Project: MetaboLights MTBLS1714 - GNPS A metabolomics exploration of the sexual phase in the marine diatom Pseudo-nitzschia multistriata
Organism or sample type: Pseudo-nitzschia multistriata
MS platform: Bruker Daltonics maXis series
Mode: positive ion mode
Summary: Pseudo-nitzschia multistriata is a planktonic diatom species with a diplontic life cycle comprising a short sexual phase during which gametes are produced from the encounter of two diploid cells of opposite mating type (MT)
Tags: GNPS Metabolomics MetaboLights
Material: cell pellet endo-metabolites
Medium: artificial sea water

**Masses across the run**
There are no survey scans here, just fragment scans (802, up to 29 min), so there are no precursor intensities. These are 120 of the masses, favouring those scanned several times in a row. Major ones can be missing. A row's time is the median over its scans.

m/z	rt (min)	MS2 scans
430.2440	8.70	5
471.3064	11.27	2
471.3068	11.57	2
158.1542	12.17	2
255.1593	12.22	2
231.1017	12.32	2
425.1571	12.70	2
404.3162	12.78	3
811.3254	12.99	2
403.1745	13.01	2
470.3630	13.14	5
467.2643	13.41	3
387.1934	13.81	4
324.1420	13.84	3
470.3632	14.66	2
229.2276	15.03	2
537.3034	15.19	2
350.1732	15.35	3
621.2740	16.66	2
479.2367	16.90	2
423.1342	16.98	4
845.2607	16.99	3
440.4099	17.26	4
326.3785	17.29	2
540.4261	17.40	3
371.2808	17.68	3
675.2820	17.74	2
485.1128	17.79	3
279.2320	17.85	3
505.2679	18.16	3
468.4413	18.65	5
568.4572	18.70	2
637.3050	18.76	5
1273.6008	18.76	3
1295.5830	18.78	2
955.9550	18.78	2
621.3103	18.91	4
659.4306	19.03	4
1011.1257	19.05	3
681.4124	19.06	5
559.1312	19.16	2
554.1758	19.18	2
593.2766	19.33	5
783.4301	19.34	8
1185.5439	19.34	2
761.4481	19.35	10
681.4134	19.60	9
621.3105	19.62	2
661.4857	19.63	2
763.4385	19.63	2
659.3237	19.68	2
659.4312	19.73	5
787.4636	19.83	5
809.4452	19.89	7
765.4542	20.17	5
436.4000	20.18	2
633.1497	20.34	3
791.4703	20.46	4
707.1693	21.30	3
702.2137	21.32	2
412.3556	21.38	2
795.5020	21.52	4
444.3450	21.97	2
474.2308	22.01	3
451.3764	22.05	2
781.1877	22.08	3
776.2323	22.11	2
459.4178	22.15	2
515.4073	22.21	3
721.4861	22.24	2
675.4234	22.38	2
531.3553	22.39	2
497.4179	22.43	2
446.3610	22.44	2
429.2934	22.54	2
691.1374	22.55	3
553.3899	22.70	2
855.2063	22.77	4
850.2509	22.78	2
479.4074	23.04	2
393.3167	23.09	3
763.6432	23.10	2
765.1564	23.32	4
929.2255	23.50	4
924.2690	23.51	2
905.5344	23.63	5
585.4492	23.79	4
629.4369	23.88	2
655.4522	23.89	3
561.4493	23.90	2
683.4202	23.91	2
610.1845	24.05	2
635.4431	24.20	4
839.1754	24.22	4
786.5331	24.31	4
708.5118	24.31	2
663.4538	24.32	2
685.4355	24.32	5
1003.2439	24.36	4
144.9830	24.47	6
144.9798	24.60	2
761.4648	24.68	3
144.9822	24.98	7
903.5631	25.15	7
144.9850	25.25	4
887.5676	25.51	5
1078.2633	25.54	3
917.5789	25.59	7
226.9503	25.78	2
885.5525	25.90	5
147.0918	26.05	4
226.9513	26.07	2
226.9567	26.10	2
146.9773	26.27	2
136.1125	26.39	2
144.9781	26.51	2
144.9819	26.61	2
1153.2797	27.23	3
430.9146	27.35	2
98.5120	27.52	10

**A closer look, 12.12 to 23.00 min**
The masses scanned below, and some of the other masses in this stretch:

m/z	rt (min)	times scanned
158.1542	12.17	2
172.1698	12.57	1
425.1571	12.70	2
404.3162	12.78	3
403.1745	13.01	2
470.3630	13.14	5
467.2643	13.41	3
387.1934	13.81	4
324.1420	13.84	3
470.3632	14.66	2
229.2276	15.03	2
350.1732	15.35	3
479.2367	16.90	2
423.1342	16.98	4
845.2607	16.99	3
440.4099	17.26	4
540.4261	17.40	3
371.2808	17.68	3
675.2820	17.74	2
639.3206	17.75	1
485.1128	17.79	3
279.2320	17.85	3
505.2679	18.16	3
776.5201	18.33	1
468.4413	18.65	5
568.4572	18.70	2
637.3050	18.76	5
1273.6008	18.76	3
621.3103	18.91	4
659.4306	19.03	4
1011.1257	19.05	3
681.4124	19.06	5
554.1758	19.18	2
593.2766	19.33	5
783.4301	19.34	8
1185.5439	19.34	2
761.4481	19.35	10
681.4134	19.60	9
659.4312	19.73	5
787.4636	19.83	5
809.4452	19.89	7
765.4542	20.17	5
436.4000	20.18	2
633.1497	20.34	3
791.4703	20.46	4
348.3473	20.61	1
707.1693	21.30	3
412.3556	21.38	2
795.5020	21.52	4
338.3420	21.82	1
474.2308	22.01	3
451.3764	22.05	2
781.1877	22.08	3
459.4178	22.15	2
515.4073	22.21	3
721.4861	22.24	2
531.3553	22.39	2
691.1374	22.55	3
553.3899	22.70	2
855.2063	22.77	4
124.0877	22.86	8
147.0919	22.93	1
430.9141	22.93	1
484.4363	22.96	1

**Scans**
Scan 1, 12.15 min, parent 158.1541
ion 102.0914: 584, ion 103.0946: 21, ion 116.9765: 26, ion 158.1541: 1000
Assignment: C9H20NO+; most likely C9H19NO as [M+H]+. No structure assigned. Estimated probability 0.91.
Fragment ions: 158.1541 precursor; 102.0914 C5H12NO+ (C4H8 lost)

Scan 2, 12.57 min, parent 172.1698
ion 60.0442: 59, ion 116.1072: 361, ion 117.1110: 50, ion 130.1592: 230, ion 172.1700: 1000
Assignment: C10H22NO+; most likely C10H21NO as [M+H]+. No structure assigned. Estimated probability 0.99. Class: Carboxylic acids and derivatives.
Fragment ions: 172.1700 precursor; 130.1592 C8H20N+ (C2H2O lost); 116.1072 C6H14NO+ (C4H8 lost); 60.0442 C2H6NO+

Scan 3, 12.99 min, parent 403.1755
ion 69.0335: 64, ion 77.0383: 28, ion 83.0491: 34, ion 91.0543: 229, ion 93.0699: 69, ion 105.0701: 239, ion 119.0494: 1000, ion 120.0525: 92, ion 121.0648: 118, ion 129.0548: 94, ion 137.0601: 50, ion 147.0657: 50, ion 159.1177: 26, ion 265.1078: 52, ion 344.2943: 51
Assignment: C22H27O7+; most likely C22H26O7 as [M+H]+. No structure assigned. Estimated probability 0.96. Class: Benzene and substituted derivatives.
Fragment ions: 265.1078 C14H17O5+; 147.0657 C6H11O4+; 137.0601 C8H9O2+; 129.0548 C6H9O3+; 121.0648 C8H9O+; 119.0494 C8H7O+; 105.0701 C8H9+; 93.0699 C7H9+; 91.0543 C7H7+; 69.0335 C4H5O+
Structure candidates for C22H26O7 [M+H]+, most likely first: Cc1ccc(C2OC3COC(c4ccc(CO)cc4)OC3C(C(O)CO)O2)cc1 (in silico) 0.06; Cc1ccc(C2OCC3OC(c4ccc(CO)cc4)OC(C(O)CO)C3O2)cc1 (in silico) 0.04; Cc1ccc(C(=O)OCC(O)C(O)C(O)C2COC(c3ccc(C)cc3)O2)cc1 (in silico) 0.04; not listed 0.86

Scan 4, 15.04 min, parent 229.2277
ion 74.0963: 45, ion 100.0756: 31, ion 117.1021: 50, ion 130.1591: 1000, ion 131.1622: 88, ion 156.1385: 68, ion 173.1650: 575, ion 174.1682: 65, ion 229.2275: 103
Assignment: C13H29N2O+; most likely C13H28N2O as [M+H]+. No structure assigned. Estimated probability 0.99.
Fragment ions: 229.2275 precursor; 173.1650 C9H21N2O+ (C4H8 lost); 156.1385 C9H18NO+ (C4H11N lost); 130.1591 C8H20N+ (C5H9NO lost); 117.1021 C5H13N2O+; 74.0963 C4H12N+

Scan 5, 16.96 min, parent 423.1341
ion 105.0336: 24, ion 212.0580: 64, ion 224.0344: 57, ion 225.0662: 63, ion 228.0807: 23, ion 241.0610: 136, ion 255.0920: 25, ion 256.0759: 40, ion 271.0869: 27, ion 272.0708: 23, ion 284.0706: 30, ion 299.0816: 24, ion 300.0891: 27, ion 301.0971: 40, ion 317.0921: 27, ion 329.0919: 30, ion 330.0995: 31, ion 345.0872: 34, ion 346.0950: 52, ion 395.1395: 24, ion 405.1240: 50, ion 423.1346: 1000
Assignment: Tentatively 1,4-diamino-2,3-diphenoxyanthracene-9,10-dione, Nc1c(Oc2ccccc2)c(Oc2ccccc2)c(N)c2c1C(=O)c1ccccc1C2=O (C26H18N2O4, [M+H]+). Estimated probability 0.51. Class: Anthracenes.
Fragment ions: 423.1346 precursor; 405.1240 C26H17N2O3+ (H2O lost); 395.1395 C25H19N2O3+ (CO lost); 346.0950 C20H14N2O4+•; 345.0872 C20H13N2O4+ (C6H6 lost); 330.0995 C20H14N2O3+•; 329.0919 C20H13N2O3+ (C6H6O lost); 317.0921 C19H13N2O3+; 301.0971 C19H13N2O2+; 300.0891 C19H12N2O2+•; 299.0816 C19H11N2O2+; 284.0706 C19H10NO2+; 272.0708 C18H10NO2+; 271.0869 C18H11N2O+; 256.0759 C18H10NO+; 255.0920 C18H11N2+; 241.0610 C13H9N2O3+; 228.0807 C17H10N+; 225.0662 C13H9N2O2+; 212.0580 C12H8N2O2+•; 105.0336 C7H5O+
Structure candidates for C26H18N2O4 [M+H]+, most likely first: 1,4-diamino-2,3-diphenoxyanthracene-9,10-dione, Nc1c(Oc2ccccc2)c(Oc2ccccc2)c(N)c2c1C(=O)c1ccccc1C2=O 0.51; 1,5-dianilino-4,8-dihydroxyanthracene-9,10-dione, O=C1c2c(O)ccc(Nc3ccccc3)c2C(=O)c2c(O)ccc(Nc3ccccc3)c21 0.04; not listed 0.45

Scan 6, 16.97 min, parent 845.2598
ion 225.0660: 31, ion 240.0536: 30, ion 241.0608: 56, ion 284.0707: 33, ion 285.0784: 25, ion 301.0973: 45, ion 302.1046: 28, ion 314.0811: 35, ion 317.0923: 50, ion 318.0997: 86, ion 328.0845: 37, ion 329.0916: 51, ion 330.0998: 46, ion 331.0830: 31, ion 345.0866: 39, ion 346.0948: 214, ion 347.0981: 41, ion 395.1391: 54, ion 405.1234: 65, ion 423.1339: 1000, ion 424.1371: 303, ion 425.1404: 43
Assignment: Appears at about the same time as scan 5, and the two masses fit one molecule, C26H18N2O4, as [M+H]+ there and [2M+H]+ here. That would make the ion C52H37N4O8+.
Fragment ions: 423.1339 C26H19N2O4+; 405.1234 C26H17N2O3+; 395.1391 C25H19N2O3+; 346.0948 C20H14N2O4+•; 329.0916 C20H13N2O3+; 317.0923 C19H13N2O3+; 301.0973 C19H13N2O2+; 241.0608 C13H9N2O3+

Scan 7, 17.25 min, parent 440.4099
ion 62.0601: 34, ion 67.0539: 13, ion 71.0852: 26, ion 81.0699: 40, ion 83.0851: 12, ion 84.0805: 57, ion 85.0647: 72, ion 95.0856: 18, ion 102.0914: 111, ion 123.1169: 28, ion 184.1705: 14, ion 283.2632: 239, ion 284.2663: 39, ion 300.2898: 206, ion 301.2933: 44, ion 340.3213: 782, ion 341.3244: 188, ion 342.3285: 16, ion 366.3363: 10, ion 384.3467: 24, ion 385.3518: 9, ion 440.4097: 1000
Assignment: C27H54NO3+; most likely C27H53NO3 as [M+H]+. No structure assigned. Estimated probability 0.95. Class: Fatty Acyls.
Fragment ions: 440.4097 precursor; 340.3213 C21H42NO2+; 300.2898 C18H38NO2+; 283.2632 C18H35O2+; 102.0914 C5H12NO+; 85.0647 C5H9O+; 84.0805 C5H10N+; 81.0699 C6H9+; 62.0601 C2H8NO+
Structure candidates for C27H53NO3 [M+H]+, most likely first: CCCCCCCCCCCCCCCC(=O)OCCN1C(C)(C)CC(O)CC1(C)C (in silico) 0.20; not listed 0.80

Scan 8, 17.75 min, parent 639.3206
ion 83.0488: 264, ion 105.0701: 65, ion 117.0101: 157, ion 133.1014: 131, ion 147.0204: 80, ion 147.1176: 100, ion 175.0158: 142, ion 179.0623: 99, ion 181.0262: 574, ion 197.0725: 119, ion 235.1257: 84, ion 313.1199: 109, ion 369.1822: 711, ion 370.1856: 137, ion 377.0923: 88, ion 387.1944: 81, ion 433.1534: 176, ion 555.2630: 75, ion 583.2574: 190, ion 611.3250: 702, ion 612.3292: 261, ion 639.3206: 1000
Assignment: Formula only (level 4): C35H39FN8O3, [M+H]+.
Fragment ions: 639.3206 precursor; 611.3250 C34H40FN8O2+ (CO lost); 583.2574 C31H32FN8O3+ (C4H8 lost); 197.0725 C9H10FN2O2+; 179.0623 C9H8FN2O+; 147.0204 C4H4FN2O3+; 133.1014 C10H13+; 117.0101 C3H2FN2O2+; 105.0701 C8H9+; 83.0488 C5H7O+

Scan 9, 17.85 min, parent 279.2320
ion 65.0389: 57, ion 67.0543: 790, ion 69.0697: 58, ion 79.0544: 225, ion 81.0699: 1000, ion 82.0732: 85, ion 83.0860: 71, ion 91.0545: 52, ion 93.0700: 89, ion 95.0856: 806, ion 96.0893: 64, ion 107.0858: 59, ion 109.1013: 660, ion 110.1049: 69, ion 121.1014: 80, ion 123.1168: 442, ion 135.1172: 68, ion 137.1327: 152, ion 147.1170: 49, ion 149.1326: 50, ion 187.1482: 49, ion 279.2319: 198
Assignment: Composition C18H31O2+; not identified further. Estimated probability 1.00. Class: Fatty Acyls.
Fragment ions: 279.2319 precursor; 149.1326 C11H17+; 147.1170 C11H15+; 137.1327 C10H17+; 135.1172 C10H15+; 123.1168 C9H15+; 121.1014 C9H13+; 109.1013 C8H13+; 107.0858 C8H11+; 95.0856 C7H11+; 93.0700 C7H9+; 91.0545 C7H7+; 83.0860 C6H11+; 81.0699 C6H9+; 79.0544 C6H7+; 69.0697 C5H9+; 67.0543 C5H7+; 65.0389 C5H5+

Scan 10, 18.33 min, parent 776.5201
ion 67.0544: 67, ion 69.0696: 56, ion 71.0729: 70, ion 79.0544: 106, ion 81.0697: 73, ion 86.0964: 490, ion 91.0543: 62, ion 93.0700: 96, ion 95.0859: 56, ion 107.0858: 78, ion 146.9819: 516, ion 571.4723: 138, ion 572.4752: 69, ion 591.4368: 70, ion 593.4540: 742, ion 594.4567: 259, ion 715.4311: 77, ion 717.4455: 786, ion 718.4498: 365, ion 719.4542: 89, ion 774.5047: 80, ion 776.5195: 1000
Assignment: [M+Na]+ of PC 34:4, C42H76NO8P. Estimated probability 0.95.
Fragment ions: 776.5195 precursor; 717.4455 C39H67NaO8P+ (C3H9N lost); 146.9819 C2H5NaO4P+; 107.0858 C8H11+; 95.0859 C7H11+; 93.0700 C7H9+; 91.0543 C7H7+; 86.0964 C5H12N+; 81.0697 C6H9+; 79.0544 C6H7+; 69.0696 C5H9+; 67.0544 C5H7+

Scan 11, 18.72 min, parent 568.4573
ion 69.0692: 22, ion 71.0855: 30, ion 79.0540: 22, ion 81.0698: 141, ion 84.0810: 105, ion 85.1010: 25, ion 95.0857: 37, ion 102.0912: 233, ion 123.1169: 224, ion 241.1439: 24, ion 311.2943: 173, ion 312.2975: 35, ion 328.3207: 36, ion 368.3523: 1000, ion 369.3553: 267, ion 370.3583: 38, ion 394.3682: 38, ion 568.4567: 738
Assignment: Composition C33H62NO6+; not identified further. Estimated probability 0.99. Class: Fatty Acyls.
Fragment ions: 568.4567 precursor; 368.3523 C23H46NO2+; 311.2943 C20H39O2+; 123.1169 C9H15+; 102.0912 C5H12NO+; 84.0810 C5H10N+; 81.0698 C6H9+

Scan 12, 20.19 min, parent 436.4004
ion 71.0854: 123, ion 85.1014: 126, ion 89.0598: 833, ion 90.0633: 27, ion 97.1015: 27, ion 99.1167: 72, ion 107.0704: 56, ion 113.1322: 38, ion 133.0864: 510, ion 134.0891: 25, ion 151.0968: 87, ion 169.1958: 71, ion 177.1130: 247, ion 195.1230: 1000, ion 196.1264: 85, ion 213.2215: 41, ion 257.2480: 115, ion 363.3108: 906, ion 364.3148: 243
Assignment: C24H54NO5+; most likely C24H50O5 as [M+NH4]+. No structure assigned. Estimated probability 0.98. Class: Organooxygen compounds.
Fragment ions: 363.3108 C20H43O5+ (C4H11N lost); 213.2215 C14H29O+; 195.1230 C8H19O5+; 169.1958 C12H25+; 151.0968 C6H15O4+; 107.0704 C4H11O3+; 99.1167 C7H15+; 85.1014 C6H13+; 71.0854 C5H11+

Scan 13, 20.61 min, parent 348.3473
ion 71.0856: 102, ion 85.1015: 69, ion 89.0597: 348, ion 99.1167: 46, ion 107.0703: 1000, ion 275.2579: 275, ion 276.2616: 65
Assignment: C20H46NO3+; most likely C20H42O3 as [M+NH4]+. No structure assigned. Estimated probability 0.90. Class: Organooxygen compounds.
Fragment ions: 275.2579 C16H35O3+ (C4H11N lost); 107.0703 C4H11O3+; 99.1167 C7H15+; 85.1015 C6H13+; 71.0856 C5H11+

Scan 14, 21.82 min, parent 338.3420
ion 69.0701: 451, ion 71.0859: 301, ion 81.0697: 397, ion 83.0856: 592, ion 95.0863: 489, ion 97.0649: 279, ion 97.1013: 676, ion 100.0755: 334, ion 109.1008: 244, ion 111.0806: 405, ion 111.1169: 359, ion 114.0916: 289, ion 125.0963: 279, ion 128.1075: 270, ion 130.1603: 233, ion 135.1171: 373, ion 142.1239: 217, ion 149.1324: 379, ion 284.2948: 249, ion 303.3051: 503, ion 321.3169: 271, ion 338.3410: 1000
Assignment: C22H44NO+; most likely C22H43NO as [M+H]+. No structure assigned. Estimated probability 0.93. Class: Fatty Acyls.
Fragment ions: 338.3410 precursor; 321.3169 C22H41O+ (NH3 lost); 303.3051 C22H39+ (H2O + NH3 lost); 284.2948 C18H38NO+ (C4H6 lost); 149.1324 C11H17+; 135.1171 C10H15+; 128.1075 C7H14NO+; 125.0963 C8H13O+; 114.0916 C6H12NO+; 111.1169 C8H15+; 111.0806 C7H11O+; 109.1008 C8H13+; 100.0755 C5H10NO+; 97.1013 C7H13+; 97.0649 C6H9O+; 95.0863 C7H11+; 83.0856 C6H11+; 81.0697 C6H9+; 71.0859 C5H11+; 69.0701 C5H9+

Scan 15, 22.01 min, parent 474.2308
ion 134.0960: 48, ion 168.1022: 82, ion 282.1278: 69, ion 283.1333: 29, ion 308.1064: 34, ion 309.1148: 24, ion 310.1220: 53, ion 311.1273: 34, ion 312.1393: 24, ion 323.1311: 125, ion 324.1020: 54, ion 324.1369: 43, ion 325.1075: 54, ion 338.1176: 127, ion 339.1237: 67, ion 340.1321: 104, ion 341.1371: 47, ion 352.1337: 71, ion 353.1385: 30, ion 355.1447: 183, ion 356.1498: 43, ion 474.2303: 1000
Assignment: Ranked ion formulas (unconfirmed): C26H36NO5S+, score 0.74. Top candidate: [M+H]+ of C26H35NO5S. If C26H36NO5S+: fragment formulas: 339.1237 C20H19O5+, 325.1075 C19H17O5+, 323.1311 C17H23O4S+, 311.1273 C19H19O4+, 309.1148 C16H21O4S+, 168.1022 C9H14NO2+, 134.0960 C9H12N+. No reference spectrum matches.

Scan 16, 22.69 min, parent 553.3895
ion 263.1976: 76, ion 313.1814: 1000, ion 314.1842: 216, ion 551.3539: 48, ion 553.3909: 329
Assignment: C30H58NaO5S+; most likely C30H58O5S as [M+Na]+. No structure assigned. Estimated probability 0.71.
Fragment ions: 553.3909 precursor; 313.1814 C15H30NaO3S+; 263.1976 C15H28NaO2+
Structure candidates for C30H58O5S [M+Na]+, most likely first: Didodecyl 3,3'-sulphinylbispropionate, CCCCCCCCCCCCOC(=O)CC[S+]([O-])CCC(=O)OCCCCCCCCCCCC 0.37; not listed 0.63

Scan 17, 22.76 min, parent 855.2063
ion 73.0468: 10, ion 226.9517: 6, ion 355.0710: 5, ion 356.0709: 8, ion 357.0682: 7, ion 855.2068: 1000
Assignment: Likely siloxane background ion. Estimated probability 0.95.

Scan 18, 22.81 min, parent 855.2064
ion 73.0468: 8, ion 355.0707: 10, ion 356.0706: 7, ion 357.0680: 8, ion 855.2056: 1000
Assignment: Likely siloxane background ion. Estimated probability 0.95.

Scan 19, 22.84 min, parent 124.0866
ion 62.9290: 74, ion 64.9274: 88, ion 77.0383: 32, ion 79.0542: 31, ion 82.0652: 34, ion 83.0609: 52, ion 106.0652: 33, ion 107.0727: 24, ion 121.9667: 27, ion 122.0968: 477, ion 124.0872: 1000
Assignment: Best ion formula, uncertain: C6H10N3+. The call may need more than this one scan.

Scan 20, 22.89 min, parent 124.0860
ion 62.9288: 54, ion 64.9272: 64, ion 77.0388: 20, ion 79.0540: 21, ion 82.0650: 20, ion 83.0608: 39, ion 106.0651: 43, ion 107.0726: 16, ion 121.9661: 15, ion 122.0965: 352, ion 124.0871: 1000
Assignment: Low-mass fragments fit 83.0608 C4H7N2+, 82.0650 C5H8N+, 79.0540 C6H7+, 77.0388 C6H5+. Formula: undetermined. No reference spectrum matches.

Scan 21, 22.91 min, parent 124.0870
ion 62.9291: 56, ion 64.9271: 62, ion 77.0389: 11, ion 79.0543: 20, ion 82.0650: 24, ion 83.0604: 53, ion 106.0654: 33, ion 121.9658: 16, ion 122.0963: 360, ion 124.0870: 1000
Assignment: Best ion formula, uncertain: C6H10N3+.

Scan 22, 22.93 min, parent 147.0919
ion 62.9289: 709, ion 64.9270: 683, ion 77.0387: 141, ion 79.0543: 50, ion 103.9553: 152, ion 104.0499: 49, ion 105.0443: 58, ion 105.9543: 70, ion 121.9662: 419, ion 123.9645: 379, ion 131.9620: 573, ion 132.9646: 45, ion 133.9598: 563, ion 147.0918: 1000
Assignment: Likely inorganic or metal-containing ion. Estimated probability 0.80.

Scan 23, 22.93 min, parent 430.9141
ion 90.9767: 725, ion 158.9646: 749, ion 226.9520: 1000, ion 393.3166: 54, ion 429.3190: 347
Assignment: Likely salt cluster ion. Estimated probability 0.80.

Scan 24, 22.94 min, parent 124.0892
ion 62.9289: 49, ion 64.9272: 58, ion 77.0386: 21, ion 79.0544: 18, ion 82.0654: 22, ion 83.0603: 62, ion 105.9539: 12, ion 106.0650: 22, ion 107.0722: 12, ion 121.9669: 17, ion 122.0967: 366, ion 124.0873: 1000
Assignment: Formula: undetermined. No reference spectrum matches.

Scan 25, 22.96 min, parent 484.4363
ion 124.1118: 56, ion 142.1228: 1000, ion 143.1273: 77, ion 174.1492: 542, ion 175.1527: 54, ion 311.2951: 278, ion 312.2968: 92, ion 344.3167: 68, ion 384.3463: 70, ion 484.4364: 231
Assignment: Best ion formula, uncertain: C29H58NO4+. Estimated probability 0.82. Class: Fatty Acyls.
Fragment ions: 484.4364 precursor; 384.3463 C23H46NO3+; 344.3167 C20H42NO3+; 311.2951 C20H39O2+; 174.1492 C9H20NO2+; 142.1228 C8H16NO+; 124.1118 C8H14N+

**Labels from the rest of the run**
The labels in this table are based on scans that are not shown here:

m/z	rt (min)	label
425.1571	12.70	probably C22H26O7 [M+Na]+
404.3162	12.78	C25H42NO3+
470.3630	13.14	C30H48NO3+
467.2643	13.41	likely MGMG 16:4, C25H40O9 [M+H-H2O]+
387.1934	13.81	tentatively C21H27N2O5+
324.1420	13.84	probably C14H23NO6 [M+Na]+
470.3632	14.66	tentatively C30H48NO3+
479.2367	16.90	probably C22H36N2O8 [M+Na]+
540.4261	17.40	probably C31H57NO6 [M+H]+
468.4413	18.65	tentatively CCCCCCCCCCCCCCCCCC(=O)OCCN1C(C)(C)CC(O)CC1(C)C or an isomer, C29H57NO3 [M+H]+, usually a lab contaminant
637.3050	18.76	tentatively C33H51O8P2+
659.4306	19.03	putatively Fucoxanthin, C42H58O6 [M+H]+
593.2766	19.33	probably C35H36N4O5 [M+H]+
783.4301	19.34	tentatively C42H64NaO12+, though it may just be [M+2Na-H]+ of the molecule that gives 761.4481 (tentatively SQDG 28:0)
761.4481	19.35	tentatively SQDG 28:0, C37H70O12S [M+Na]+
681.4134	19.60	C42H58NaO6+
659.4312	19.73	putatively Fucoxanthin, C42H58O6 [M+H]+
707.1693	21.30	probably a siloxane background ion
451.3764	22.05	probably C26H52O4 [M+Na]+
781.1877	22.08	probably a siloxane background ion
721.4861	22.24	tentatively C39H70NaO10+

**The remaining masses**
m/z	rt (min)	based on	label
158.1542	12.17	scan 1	probably C9H19NO [M+H]+
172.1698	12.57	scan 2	probably C10H21NO [M+H]+
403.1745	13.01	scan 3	probably C22H26O7 [M+H]+
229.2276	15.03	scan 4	probably C13H28N2O [M+H]+
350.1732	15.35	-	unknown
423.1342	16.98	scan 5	tentatively 1,4-diamino-2,3-diphenoxyanthracene-9,10-dione, C26H18N2O4 [M+H]+
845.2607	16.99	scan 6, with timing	probably [2M+H]+ of the molecule that gives 423.1342 (C26H18N2O4)
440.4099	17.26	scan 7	probably C27H53NO3 [M+H]+
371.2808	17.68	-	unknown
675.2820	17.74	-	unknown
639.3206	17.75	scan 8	probably C35H39FN8O3 [M+H]+
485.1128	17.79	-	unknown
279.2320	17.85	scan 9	C18H31O2+
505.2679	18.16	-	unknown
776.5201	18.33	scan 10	PC 34:4, C42H76NO8P [M+Na]+
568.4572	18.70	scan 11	C33H62NO6+
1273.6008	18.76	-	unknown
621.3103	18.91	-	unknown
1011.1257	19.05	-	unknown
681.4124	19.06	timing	probably [M+Na]+ of the molecule that gives 659.4306 (putatively Fucoxanthin)
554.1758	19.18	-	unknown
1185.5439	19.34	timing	probably [2M+H]+ of the molecule that gives 593.2766 (C35H36N4O5)
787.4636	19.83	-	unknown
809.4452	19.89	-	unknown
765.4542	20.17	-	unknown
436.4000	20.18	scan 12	probably C24H50O5 [M+NH4]+
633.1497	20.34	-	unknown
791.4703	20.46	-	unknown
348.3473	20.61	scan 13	probably C20H42O3 [M+NH4]+
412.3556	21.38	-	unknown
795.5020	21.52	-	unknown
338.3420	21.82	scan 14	probably C22H43NO [M+H]+
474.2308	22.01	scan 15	unknown
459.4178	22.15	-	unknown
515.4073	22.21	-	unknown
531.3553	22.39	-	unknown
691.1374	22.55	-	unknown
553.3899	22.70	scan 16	probably C30H58O5S [M+Na]+
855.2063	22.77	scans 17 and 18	probably a siloxane background ion
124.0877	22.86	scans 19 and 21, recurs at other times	tentatively C6H10N3+ (perhaps background, or a peak's tail)
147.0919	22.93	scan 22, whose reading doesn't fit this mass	unknown
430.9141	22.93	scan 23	probably a salt cluster ion
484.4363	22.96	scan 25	tentatively C29H58NO4+

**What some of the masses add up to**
- At 16.98 min, 2 masses probably come from one molecule, tentatively 1,4-diamino-2,3-diphenoxyanthracene-9,10-dione (C26H18N2O4): 423.1342 [M+H]+ and 845.2607 [2M+H]+.
- At 19.03 min, 2 masses probably come from one molecule, putatively Fucoxanthin (C42H58O6): 659.4306 [M+H]+ and 681.4124 [M+Na]+.
- At 19.33 min, 2 masses probably come from one molecule, C35H36N4O5: 593.2766 [M+H]+ and 1185.5439 [2M+H]+.